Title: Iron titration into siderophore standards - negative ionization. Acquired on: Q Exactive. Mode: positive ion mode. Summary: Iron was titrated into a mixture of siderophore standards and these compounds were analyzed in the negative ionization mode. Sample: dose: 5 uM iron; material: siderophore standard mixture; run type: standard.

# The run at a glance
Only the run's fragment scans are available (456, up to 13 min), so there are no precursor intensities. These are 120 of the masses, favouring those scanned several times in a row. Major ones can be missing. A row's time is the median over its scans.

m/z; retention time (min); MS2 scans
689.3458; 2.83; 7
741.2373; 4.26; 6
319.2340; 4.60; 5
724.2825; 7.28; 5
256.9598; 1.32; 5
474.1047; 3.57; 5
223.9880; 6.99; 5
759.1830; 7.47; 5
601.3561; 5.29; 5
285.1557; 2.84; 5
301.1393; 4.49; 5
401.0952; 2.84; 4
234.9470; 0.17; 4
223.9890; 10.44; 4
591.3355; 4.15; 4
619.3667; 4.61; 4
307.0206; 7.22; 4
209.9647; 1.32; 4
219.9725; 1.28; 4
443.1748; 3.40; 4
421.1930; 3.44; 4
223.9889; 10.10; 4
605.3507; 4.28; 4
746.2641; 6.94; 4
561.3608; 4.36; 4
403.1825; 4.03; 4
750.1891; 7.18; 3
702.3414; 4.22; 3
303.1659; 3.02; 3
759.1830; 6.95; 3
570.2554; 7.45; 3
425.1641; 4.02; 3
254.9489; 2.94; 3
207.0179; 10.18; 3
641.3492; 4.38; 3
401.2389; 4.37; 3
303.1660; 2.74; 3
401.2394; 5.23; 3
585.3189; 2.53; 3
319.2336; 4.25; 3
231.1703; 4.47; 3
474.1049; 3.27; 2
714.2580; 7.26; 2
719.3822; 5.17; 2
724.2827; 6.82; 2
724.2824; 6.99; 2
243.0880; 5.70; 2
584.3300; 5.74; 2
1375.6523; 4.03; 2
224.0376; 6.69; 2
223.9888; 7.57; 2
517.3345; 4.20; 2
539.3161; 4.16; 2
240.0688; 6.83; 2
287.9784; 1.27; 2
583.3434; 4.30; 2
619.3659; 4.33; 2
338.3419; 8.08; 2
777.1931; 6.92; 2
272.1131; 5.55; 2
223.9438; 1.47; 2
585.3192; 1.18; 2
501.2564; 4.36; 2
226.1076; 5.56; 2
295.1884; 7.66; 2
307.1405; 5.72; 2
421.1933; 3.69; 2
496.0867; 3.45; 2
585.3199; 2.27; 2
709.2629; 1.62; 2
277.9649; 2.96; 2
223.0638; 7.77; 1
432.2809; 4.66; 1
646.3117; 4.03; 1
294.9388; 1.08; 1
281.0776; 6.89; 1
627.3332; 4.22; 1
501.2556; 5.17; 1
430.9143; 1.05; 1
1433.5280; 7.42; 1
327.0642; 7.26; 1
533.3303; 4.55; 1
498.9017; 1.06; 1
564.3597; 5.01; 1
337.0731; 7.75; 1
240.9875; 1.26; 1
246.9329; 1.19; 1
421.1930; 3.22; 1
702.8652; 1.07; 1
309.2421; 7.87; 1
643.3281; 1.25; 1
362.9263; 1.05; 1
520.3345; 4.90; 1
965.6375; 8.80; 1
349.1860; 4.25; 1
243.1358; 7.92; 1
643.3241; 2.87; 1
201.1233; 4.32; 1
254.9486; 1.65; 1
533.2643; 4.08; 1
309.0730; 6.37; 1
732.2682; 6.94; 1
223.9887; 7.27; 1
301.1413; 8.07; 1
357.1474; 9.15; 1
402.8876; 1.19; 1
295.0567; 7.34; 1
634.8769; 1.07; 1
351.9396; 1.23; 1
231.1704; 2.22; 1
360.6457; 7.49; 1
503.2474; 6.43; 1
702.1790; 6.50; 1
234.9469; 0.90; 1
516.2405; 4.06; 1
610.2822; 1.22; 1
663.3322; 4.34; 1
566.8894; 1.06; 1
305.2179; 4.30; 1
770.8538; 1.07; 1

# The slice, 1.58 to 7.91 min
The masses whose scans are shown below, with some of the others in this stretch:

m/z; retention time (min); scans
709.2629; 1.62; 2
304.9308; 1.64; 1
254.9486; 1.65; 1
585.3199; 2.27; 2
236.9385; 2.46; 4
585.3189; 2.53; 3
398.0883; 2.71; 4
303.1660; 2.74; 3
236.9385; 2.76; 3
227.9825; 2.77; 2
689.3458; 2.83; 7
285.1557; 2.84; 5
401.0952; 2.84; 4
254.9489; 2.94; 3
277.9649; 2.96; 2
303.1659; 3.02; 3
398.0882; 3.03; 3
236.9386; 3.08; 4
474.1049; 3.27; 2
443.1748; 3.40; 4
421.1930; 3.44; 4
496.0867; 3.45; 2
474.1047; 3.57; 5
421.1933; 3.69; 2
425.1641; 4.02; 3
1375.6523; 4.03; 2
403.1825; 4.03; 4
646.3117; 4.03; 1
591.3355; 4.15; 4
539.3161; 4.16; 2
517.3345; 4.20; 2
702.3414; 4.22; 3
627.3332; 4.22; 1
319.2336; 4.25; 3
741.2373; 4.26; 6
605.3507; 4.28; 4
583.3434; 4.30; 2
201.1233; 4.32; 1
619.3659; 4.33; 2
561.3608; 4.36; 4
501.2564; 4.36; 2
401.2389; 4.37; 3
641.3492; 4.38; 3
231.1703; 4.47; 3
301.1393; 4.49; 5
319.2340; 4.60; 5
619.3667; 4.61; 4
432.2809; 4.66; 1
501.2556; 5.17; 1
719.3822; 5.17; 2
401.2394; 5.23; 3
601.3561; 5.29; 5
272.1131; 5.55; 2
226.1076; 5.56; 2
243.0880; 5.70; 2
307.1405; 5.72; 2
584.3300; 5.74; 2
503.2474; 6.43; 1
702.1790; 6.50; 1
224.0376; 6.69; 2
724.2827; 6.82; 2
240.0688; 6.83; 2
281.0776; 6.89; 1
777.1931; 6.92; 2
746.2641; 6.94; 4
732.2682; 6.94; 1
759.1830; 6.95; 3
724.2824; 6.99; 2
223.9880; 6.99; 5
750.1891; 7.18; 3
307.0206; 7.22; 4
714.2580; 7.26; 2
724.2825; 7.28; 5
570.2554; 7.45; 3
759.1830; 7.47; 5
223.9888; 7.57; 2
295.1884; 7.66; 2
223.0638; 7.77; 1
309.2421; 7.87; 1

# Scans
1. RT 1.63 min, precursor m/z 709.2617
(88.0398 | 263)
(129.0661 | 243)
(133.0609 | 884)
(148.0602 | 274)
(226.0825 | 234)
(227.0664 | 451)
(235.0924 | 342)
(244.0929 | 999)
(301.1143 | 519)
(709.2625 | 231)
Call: Low-mass fragments fit 129.0661 C5H9N2O2+, 88.0398 C3H6NO2+. Formula: undetermined. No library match.

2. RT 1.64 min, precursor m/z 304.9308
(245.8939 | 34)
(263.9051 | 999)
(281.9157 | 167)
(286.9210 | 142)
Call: Likely inorganic or metal-containing ion. Estimated probability 0.80.

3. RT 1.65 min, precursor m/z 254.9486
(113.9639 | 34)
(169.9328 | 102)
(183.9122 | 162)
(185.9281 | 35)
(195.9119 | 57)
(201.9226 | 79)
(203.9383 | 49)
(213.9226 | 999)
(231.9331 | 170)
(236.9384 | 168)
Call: Likely inorganic or metal-containing ion. Estimated probability 0.80.

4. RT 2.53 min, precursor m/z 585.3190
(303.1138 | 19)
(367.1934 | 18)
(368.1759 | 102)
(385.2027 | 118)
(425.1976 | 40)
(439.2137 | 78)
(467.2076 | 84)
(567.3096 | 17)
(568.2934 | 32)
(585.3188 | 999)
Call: Neutral losses: NH3 to 568.2934, H2O to 567.3096. Formula: undetermined. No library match.

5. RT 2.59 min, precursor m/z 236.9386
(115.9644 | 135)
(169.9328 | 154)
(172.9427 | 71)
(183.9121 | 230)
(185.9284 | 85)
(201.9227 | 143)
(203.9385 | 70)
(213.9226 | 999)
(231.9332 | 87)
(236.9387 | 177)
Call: Likely inorganic or metal-containing ion. Estimated probability 0.80.

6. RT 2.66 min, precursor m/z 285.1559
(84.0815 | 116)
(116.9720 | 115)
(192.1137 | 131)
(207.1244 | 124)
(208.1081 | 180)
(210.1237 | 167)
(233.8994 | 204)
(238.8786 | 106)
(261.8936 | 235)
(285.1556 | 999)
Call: Tentative composition C12H21N4O4+. This scan alone may not settle the call. Estimated probability 0.70.
Annotated peaks:
- 84.0815 = C5H10N+
- 192.1137 = C10H14N3O+ loss of C2H7NO3
- 207.1244 = C10H15N4O+ loss of C2H6O3
- 208.1081 = C10H14N3O2+ loss of C2H7NO2
- 210.1237 = C10H16N3O2+ loss of C2H5NO2
- 285.1556 = C12H21N4O4+ precursor

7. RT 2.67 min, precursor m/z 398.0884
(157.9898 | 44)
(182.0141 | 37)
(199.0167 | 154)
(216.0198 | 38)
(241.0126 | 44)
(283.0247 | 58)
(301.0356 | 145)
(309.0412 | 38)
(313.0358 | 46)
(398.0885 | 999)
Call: Formula: undetermined. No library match.

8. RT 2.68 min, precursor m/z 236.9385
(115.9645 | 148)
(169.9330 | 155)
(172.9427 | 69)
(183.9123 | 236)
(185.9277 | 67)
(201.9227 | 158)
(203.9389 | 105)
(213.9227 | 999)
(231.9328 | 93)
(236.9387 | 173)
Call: Likely inorganic or metal-containing ion. Estimated probability 0.80.

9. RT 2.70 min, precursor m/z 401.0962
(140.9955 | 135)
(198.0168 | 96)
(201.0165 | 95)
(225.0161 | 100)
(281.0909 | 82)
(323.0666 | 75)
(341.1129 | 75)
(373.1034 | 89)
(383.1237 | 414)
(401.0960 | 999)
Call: Neutral losses: C8H13NO5 to 198.0168. Formula: undetermined. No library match.

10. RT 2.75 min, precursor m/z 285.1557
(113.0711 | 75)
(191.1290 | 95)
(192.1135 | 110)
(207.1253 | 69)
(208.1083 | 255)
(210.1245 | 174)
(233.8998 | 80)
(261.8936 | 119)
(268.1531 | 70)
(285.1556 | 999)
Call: Tentative composition C12H21N4O4+. Estimated probability 0.71.
Annotated peaks:
- 113.0711 = C5H9N2O+ loss of C7H12N2O3
- 192.1135 = C10H14N3O+ loss of C2H7NO3
- 208.1083 = C10H14N3O2+ loss of C2H7NO2
- 210.1245 = C10H16N3O2+ loss of C2H5NO2
- 268.1531 = C12H20N4O3+•
- 285.1556 = C12H21N4O4+ precursor

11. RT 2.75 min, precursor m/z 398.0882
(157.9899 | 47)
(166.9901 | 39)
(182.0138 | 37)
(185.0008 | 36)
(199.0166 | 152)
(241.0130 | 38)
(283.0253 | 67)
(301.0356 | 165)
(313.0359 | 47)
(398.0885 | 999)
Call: Formula: undetermined. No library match.

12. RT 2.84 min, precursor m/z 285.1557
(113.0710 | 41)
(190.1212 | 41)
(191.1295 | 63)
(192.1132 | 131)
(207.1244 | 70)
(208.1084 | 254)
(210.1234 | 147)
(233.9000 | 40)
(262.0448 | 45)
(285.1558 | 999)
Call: Tentative composition C12H21N4O4+. Estimated probability 0.71.
Annotated peaks:
- 113.0710 = C5H9N2O+ loss of C7H12N2O3
- 190.1212 = C10H14N4+•
- 191.1295 = C10H15N4+ loss of C2H6O4
- 192.1132 = C10H14N3O+ loss of C2H7NO3
- 207.1244 = C10H15N4O+ loss of C2H6O3
- 208.1084 = C10H14N3O2+ loss of C2H7NO2
- 210.1234 = C10H16N3O2+ loss of C2H5NO2
- 285.1558 = C12H21N4O4+ precursor

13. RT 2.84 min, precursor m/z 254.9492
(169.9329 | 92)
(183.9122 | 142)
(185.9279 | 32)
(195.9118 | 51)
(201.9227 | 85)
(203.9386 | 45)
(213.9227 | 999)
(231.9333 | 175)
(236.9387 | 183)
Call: Likely inorganic or metal-containing ion. Estimated probability 0.80.

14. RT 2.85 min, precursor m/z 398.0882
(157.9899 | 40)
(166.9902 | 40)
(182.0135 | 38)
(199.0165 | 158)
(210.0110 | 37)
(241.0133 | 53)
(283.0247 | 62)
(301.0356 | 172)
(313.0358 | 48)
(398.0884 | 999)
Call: Formula: undetermined. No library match.

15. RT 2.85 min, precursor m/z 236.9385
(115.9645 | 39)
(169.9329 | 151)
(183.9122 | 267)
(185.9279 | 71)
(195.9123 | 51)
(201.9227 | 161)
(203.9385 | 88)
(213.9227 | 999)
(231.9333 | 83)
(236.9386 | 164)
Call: Likely inorganic or metal-containing ion. Estimated probability 0.80.

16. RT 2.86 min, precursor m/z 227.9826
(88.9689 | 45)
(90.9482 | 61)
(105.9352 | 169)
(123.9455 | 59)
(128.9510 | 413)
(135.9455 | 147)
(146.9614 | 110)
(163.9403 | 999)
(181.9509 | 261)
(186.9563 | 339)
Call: Likely inorganic or metal-containing ion. Estimated probability 0.80.

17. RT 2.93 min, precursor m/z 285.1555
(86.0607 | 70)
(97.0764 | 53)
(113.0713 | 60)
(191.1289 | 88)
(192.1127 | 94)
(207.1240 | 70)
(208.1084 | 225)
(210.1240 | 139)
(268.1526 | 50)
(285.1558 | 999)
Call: Tentative composition C12H21N4O4+. Estimated probability 0.71.
Annotated peaks:
- 86.0607 = C4H8NO+ loss of C8H13N3O3
- 97.0764 = C5H9N2+ loss of C7H12N2O4
- 113.0713 = C5H9N2O+ loss of C7H12N2O3
- 192.1127 = C10H14N3O+ loss of C2H7NO3
- 207.1240 = C10H15N4O+ loss of C2H6O3
- 208.1084 = C10H14N3O2+ loss of C2H7NO2
- 210.1240 = C10H16N3O2+ loss of C2H5NO2
- 268.1526 = C12H20N4O3+•
- 285.1558 = C12H21N4O4+ precursor

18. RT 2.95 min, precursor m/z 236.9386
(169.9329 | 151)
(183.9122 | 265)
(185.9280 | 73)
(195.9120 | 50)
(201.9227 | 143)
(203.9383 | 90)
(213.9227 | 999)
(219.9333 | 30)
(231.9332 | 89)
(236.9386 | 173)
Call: Likely inorganic or metal-containing ion. Estimated probability 0.80.

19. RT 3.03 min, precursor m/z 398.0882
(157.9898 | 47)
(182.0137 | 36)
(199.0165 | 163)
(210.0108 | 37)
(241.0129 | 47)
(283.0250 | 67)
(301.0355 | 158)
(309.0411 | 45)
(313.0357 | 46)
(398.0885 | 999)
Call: Formula: undetermined. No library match.

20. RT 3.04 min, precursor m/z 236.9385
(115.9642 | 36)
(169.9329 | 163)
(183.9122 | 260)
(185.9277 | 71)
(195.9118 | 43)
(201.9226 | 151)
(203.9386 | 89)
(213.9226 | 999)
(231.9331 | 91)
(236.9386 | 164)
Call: Likely inorganic or metal-containing ion. Estimated probability 0.80.

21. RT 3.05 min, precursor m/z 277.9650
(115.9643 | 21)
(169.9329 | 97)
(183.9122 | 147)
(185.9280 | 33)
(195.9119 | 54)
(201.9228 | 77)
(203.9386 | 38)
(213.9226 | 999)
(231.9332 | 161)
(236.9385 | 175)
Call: Likely inorganic or metal-containing ion. Estimated probability 0.80.

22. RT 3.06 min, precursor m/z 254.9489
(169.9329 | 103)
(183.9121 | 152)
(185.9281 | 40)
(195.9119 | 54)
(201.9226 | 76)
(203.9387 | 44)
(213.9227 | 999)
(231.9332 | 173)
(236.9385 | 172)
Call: Likely inorganic or metal-containing ion. Estimated probability 0.80.

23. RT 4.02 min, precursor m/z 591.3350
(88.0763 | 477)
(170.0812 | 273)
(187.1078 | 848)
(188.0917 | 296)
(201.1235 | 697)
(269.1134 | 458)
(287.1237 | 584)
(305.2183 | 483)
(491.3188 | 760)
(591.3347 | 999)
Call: Composition C25H47N6O10+; not identified further. Estimated probability 0.97. Likely class: Fatty Acyls.
Annotated peaks:
- 88.0763 = C4H10NO+
- 170.0812 = C8H12NO3+
- 187.1078 = C8H15N2O3+
- 188.0917 = C8H14NO4+
- 201.1235 = C9H17N2O3+
- 269.1134 = C12H17N2O5+
- 287.1237 = C12H19N2O6+
- 305.2183 = C13H29N4O4+
- 491.3188 = C21H43N6O7+ loss of C4H4O3
- 591.3347 = C25H47N6O10+ precursor

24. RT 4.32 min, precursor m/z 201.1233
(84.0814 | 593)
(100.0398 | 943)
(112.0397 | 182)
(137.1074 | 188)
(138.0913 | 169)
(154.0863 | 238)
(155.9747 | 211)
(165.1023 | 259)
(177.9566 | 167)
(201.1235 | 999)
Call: Composition C9H17N2O3+; not identified further. Estimated probability 0.99.
Annotated peaks:
- 84.0814 = C5H10N+ loss of C4H7NO3
- 100.0398 = C4H6NO2+ loss of C5H11NO
- 112.0397 = C5H6NO2+ loss of C4H11NO
- 137.1074 = C8H13N2+ loss of CH2O2 + H2O
- 138.0913 = C8H12NO+ loss of CH5NO2
- 154.0863 = C8H12NO2+ loss of CH5NO
- 165.1023 = C9H13N2O+ loss of 2 H2O
- 201.1235 = C9H17N2O3+ precursor

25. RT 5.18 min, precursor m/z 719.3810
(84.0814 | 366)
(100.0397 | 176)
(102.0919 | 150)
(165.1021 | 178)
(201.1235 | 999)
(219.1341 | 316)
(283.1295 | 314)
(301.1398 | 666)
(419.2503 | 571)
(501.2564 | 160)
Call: C31H55N6O13+; most likely C31H54N6O13 as [M+H]+. No structure assigned. Estimated probability 0.95.
Annotated peaks:
- 84.0814 = C5H10N+
- 100.0397 = C4H6NO2+
- 102.0919 = C5H12NO+
- 165.1021 = C9H13N2O+
- 201.1235 = C9H17N2O3+
- 219.1341 = C9H19N2O4+
- 419.2503 = C18H35N4O7+
Chance of each structure for C31H54N6O13 [M+H]+:
- O=C(O)CCC(=O)NCCCCCN(O)C(=O)CCC(=O)NCCCCCN(O)C(=O)CCC(=O)NCCCCCN(O)C(=O)CCC(=O)O (in silico) 0.16
- other 0.84

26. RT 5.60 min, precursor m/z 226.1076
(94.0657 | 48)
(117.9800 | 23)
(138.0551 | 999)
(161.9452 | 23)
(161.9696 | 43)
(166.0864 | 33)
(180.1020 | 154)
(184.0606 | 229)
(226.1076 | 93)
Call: Composition C11H16NO4+; not identified further. Estimated probability 1.00.
Annotated peaks:
- 94.0657 = C6H8N+ loss of C5H8O4
- 138.0551 = C7H8NO2+ loss of C4H8O2
- 180.1020 = C10H14NO2+ loss of CH2O2
- 184.0606 = C8H10NO4+ loss of C3H6
- 226.1076 = C11H16NO4+ precursor

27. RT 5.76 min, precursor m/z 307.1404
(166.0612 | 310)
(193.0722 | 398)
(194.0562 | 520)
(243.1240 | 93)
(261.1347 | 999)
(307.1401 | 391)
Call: C14H19N4O4+; most likely C14H18N4O4 as [M+H]+. No structure assigned. Estimated probability 0.97. Likely class: Carboxylic acids and derivatives.
Annotated peaks:
- 166.0612 = C7H8N3O2+ loss of C7H11NO2
- 193.0722 = C8H9N4O2+ loss of C6H10O2
- 194.0562 = C8H8N3O3+ loss of C6H11NO
- 243.1240 = C13H15N4O+ loss of CH2O2 + H2O
- 261.1347 = C13H17N4O2+ loss of CH2O2
- 307.1401 = C14H19N4O4+ precursor
Chance of each structure for C14H18N4O4 [M+H]+:
- CCC(C)C(NC(=O)c1cc(C)c2c(=O)[nH][nH]c2n1)C(=O)O (in silico) 0.14
- other 0.86

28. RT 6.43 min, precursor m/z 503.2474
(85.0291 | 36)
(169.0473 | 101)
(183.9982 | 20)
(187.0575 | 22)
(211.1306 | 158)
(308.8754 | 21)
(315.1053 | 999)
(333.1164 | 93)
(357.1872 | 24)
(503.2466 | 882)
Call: C22H40NaO11+; most likely C22H40O11 as [M+Na]+. No structure assigned. Estimated probability 0.99. Likely class: Fatty Acyls.
Annotated peaks:
- 169.0473 = C6H10NaO4+
- 211.1306 = C10H20NaO3+
- 315.1053 = C12H20NaO8+ loss of C10H20O3
- 333.1164 = C12H22NaO9+ loss of C10H18O2
- 503.2466 = C22H40NaO11+ precursor
Chance of each structure for C22H40O11 [M+Na]+:
- CCCCCCCC(CC(=O)O)OC1OC(C)C(O)C(OC2OC(C)C(O)C(O)C2O)C1O 0.13
- CCCCCCCC(CC(=O)O)OC1OC(C)C(O)C(O)C1OC1OC(C)C(O)C(O)C1O 0.12
- other 0.75

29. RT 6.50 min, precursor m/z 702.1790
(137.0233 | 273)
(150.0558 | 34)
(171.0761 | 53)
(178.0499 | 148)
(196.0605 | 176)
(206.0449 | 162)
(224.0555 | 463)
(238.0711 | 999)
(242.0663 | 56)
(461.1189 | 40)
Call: C31H32N3O16+; most likely C31H31N3O16 as [M+H]+. No structure assigned. Estimated probability 0.97. Likely class: Benzene and substituted derivatives.
Annotated peaks:
- 137.0233 = C7H5O3+
- 171.0761 = C7H11N2O3+
- 178.0499 = C9H8NO3+
- 196.0605 = C9H10NO4+
- 206.0449 = C10H8NO4+
- 224.0555 = C10H10NO5+
- 238.0711 = C11H12NO5+
- 242.0663 = C10H12NO6+
Chance of each structure for C31H31N3O16 [M+H]+:
- COC(=O)C(COC(=O)C(COC(=O)C(CO)NC(=O)c1cccc(O)c1O)NC(=O)c1cccc(O)c1O)NC(=O)c1cccc(O)c1O (in silico) 0.22
- other 0.78

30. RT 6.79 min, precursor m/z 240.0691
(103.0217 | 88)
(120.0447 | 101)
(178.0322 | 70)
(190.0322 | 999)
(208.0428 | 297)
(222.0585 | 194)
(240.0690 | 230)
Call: C11H14NO3S+; most likely C11H13NO3S as [M+H]+. No structure assigned. Estimated probability 0.97.
Annotated peaks:
- 103.0217 = C4H7OS+ loss of C7H7NO2
- 120.0447 = C7H6NO+ loss of C4H8O2S
- 178.0322 = C9H8NOS+ loss of C2H6O2
- 190.0322 = C10H8NOS+
- 208.0428 = C10H10NO2S+ loss of CH4O
- 222.0585 = C11H12NO2S+ loss of H2O
- 240.0690 = C11H14NO3S+ precursor
Chance of each structure for C11H13NO3S [M+H]+:
- COC(O)C1CSC(c2ccccc2O)=N1 (in silico) 0.09
- COCC1(O)CSC(c2ccccc2O)=N1 (in silico) 0.04
- COC1(CO)CSC(c2ccccc2O)=N1 (in silico) 0.03
- COC1SC(c2ccccc2O)=NC1CO (in silico) 0.03
- other 0.81

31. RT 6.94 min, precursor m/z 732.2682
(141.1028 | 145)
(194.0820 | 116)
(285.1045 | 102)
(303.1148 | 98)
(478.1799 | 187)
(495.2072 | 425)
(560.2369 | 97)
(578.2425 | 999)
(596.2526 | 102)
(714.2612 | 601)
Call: Formula only (level 4): C34H39F2N5O11, [M+H]+.
Annotated peaks:
- 141.1028 = C7H13N2O+
- 714.2612 = C34H38F2N5O10+ loss of H2O

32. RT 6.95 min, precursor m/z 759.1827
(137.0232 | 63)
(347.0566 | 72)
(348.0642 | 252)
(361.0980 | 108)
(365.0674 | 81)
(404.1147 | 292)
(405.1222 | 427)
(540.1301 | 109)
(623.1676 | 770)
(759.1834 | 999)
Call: Ion C22H40N4O23P+; neutral C22H39N4O23P, RDBE 6; structure open.
Annotated peaks:
- 348.0642 = C16H15NO6P+
- 405.1222 = C19H22N2O6P+
- 759.1834 = C22H40N4O23P+ precursor

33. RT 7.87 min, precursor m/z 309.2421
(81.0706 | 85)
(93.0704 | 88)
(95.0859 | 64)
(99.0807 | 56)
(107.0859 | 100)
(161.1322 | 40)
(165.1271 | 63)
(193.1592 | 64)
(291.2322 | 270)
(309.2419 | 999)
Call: Level 3: related to the [M+H]+ ion of b-Caryophyllene oxide, C=C1CCC2OC2(C)CCC2C1CC2(C)C, with +C4H8O2 (+88.0524 Da). So [M+H]+ of C19H32O3. Treat the relationship as a lead only.
Annotated peaks:
- 81.0706 = C6H9+
- 93.0704 = C7H9+
- 95.0859 = C7H11+
- 107.0859 = C8H11+
- 161.1322 = C12H17+ loss of C7H16O3
- 165.1271 = C11H17O+ loss of C8H16O2
- 291.2322 = C19H31O2+ loss of H2O
- 309.2419 = C19H33O3+ precursor

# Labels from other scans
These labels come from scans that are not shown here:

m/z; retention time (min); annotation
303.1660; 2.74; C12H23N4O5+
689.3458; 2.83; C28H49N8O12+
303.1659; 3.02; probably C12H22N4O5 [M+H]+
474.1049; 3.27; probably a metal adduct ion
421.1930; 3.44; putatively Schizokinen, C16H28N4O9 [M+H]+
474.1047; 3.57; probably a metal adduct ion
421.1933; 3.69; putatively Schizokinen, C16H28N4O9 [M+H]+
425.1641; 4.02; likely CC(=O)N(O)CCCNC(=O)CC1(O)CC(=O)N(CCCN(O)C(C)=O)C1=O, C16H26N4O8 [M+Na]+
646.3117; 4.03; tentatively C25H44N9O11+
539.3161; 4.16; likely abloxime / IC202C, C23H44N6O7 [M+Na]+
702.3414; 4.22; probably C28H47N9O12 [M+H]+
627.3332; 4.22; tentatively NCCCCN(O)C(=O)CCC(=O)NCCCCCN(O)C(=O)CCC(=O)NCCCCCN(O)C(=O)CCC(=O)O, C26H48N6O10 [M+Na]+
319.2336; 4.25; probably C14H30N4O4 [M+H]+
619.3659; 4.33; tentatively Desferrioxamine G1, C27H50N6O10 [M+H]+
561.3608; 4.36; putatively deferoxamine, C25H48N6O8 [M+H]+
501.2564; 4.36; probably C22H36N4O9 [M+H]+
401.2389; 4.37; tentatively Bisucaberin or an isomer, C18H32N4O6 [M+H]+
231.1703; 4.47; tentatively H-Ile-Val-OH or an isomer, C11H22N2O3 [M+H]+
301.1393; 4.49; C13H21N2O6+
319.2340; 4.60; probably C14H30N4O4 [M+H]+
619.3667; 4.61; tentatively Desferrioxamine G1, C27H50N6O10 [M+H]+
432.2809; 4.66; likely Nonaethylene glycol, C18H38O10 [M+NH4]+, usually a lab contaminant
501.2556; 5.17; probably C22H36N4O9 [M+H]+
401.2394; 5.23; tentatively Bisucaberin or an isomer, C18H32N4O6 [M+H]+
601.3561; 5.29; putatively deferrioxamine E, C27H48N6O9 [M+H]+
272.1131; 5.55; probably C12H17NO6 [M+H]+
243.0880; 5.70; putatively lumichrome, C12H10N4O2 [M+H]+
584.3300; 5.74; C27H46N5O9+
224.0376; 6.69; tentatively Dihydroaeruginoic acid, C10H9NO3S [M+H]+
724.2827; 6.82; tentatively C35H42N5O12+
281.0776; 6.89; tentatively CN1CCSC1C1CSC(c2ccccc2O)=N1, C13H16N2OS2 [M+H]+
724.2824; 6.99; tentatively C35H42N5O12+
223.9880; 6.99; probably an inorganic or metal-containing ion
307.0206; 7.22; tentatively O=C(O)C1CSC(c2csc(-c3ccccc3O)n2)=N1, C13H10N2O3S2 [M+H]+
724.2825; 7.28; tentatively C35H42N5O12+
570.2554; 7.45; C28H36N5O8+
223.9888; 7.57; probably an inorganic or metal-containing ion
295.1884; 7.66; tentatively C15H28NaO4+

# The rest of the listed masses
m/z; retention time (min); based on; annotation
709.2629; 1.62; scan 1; unknown
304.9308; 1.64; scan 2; probably an inorganic or metal-containing ion
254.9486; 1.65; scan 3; probably an inorganic or metal-containing ion
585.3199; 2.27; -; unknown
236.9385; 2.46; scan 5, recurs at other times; probably an inorganic or metal-containing ion (perhaps background, or a peak's tail)
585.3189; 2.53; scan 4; unknown
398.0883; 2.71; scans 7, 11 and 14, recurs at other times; unknown (perhaps background, or a peak's tail)
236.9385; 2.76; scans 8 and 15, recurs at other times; probably an inorganic or metal-containing ion (perhaps background, or a peak's tail)
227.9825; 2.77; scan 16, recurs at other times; probably an inorganic or metal-containing ion (perhaps background, or a peak's tail)
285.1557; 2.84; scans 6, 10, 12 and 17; tentatively C12H21N4O4+
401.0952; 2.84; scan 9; unknown
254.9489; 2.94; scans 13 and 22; probably an inorganic or metal-containing ion
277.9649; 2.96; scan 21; probably an inorganic or metal-containing ion
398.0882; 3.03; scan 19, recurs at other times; unknown (perhaps background, or a peak's tail)
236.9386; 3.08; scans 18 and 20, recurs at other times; probably an inorganic or metal-containing ion (perhaps background, or a peak's tail)
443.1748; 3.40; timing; probably [M+Na]+ of the molecule that gives 421.1930 (putatively Schizokinen)
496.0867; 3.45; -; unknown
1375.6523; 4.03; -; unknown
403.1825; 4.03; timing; probably [M+H]+ of the molecule that gives 425.1641 (C16H26N4O8)
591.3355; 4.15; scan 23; C25H47N6O10+
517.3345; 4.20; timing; probably [M+H]+ of the molecule that gives 539.3161 (likely abloxime / IC202C)
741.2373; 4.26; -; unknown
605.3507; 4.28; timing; probably [M+H]+ of the molecule that gives 627.3332 (C26H48N6O10)
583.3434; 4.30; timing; probably [M+Na]+ of the molecule that gives 561.3608 (putatively deferoxamine)
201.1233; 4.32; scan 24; C9H17N2O3+
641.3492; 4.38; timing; probably [M+Na]+ of the molecule that gives 619.3659 (tentatively Desferrioxamine G1)
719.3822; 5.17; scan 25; probably C31H54N6O13 [M+H]+
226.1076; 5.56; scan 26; C11H16NO4+
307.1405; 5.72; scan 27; probably C14H18N4O4 [M+H]+
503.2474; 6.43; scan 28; probably C22H40O11 [M+Na]+
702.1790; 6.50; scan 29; probably C31H31N3O16 [M+H]+
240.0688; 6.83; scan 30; probably C11H13NO3S [M+H]+
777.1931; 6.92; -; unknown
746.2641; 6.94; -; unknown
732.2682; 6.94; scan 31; probably C34H39F2N5O11 [M+H]+
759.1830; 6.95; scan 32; C22H40N4O23P+
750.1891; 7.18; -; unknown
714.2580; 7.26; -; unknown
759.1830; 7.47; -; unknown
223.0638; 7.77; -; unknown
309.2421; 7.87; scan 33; probably C19H32O3 [M+H]+

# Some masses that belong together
- At 3.44 min, 2 masses probably come from one molecule, putatively Schizokinen (C16H28N4O9): 421.1930 [M+H]+ and 443.1748 [M+Na]+.
- At 4.02 min, 2 masses probably come from one molecule, likely CC(=O)N(O)CCCNC(=O)CC1(O)CC(=O)N(CCCN(O)C(C)=O)C1=O (C16H26N4O8): 425.1641 [M+Na]+ and 403.1825 [M+H]+.
- At 4.16 min, 2 masses probably come from one molecule, likely abloxime / IC202C (C23H44N6O7): 539.3161 [M+Na]+ and 517.3345 [M+H]+.
- At 4.22 min, 2 masses probably come from one molecule, tentatively NCCCCN(O)C(=O)CCC(=O)NCCCCCN(O)C(=O)CCC(=O)NCCCCCN(O)C(=O)CCC(=O)O (C26H48N6O10): 627.3332 [M+Na]+ and 605.3507 [M+H]+.
- At 4.33 min, 2 masses probably come from one molecule, tentatively Desferrioxamine G1 (C27H50N6O10): 619.3659 [M+H]+ and 641.3492 [M+Na]+.
- At 4.36 min, 2 masses probably come from one molecule, putatively deferoxamine (C25H48N6O8): 561.3608 [M+H]+ and 583.3434 [M+Na]+.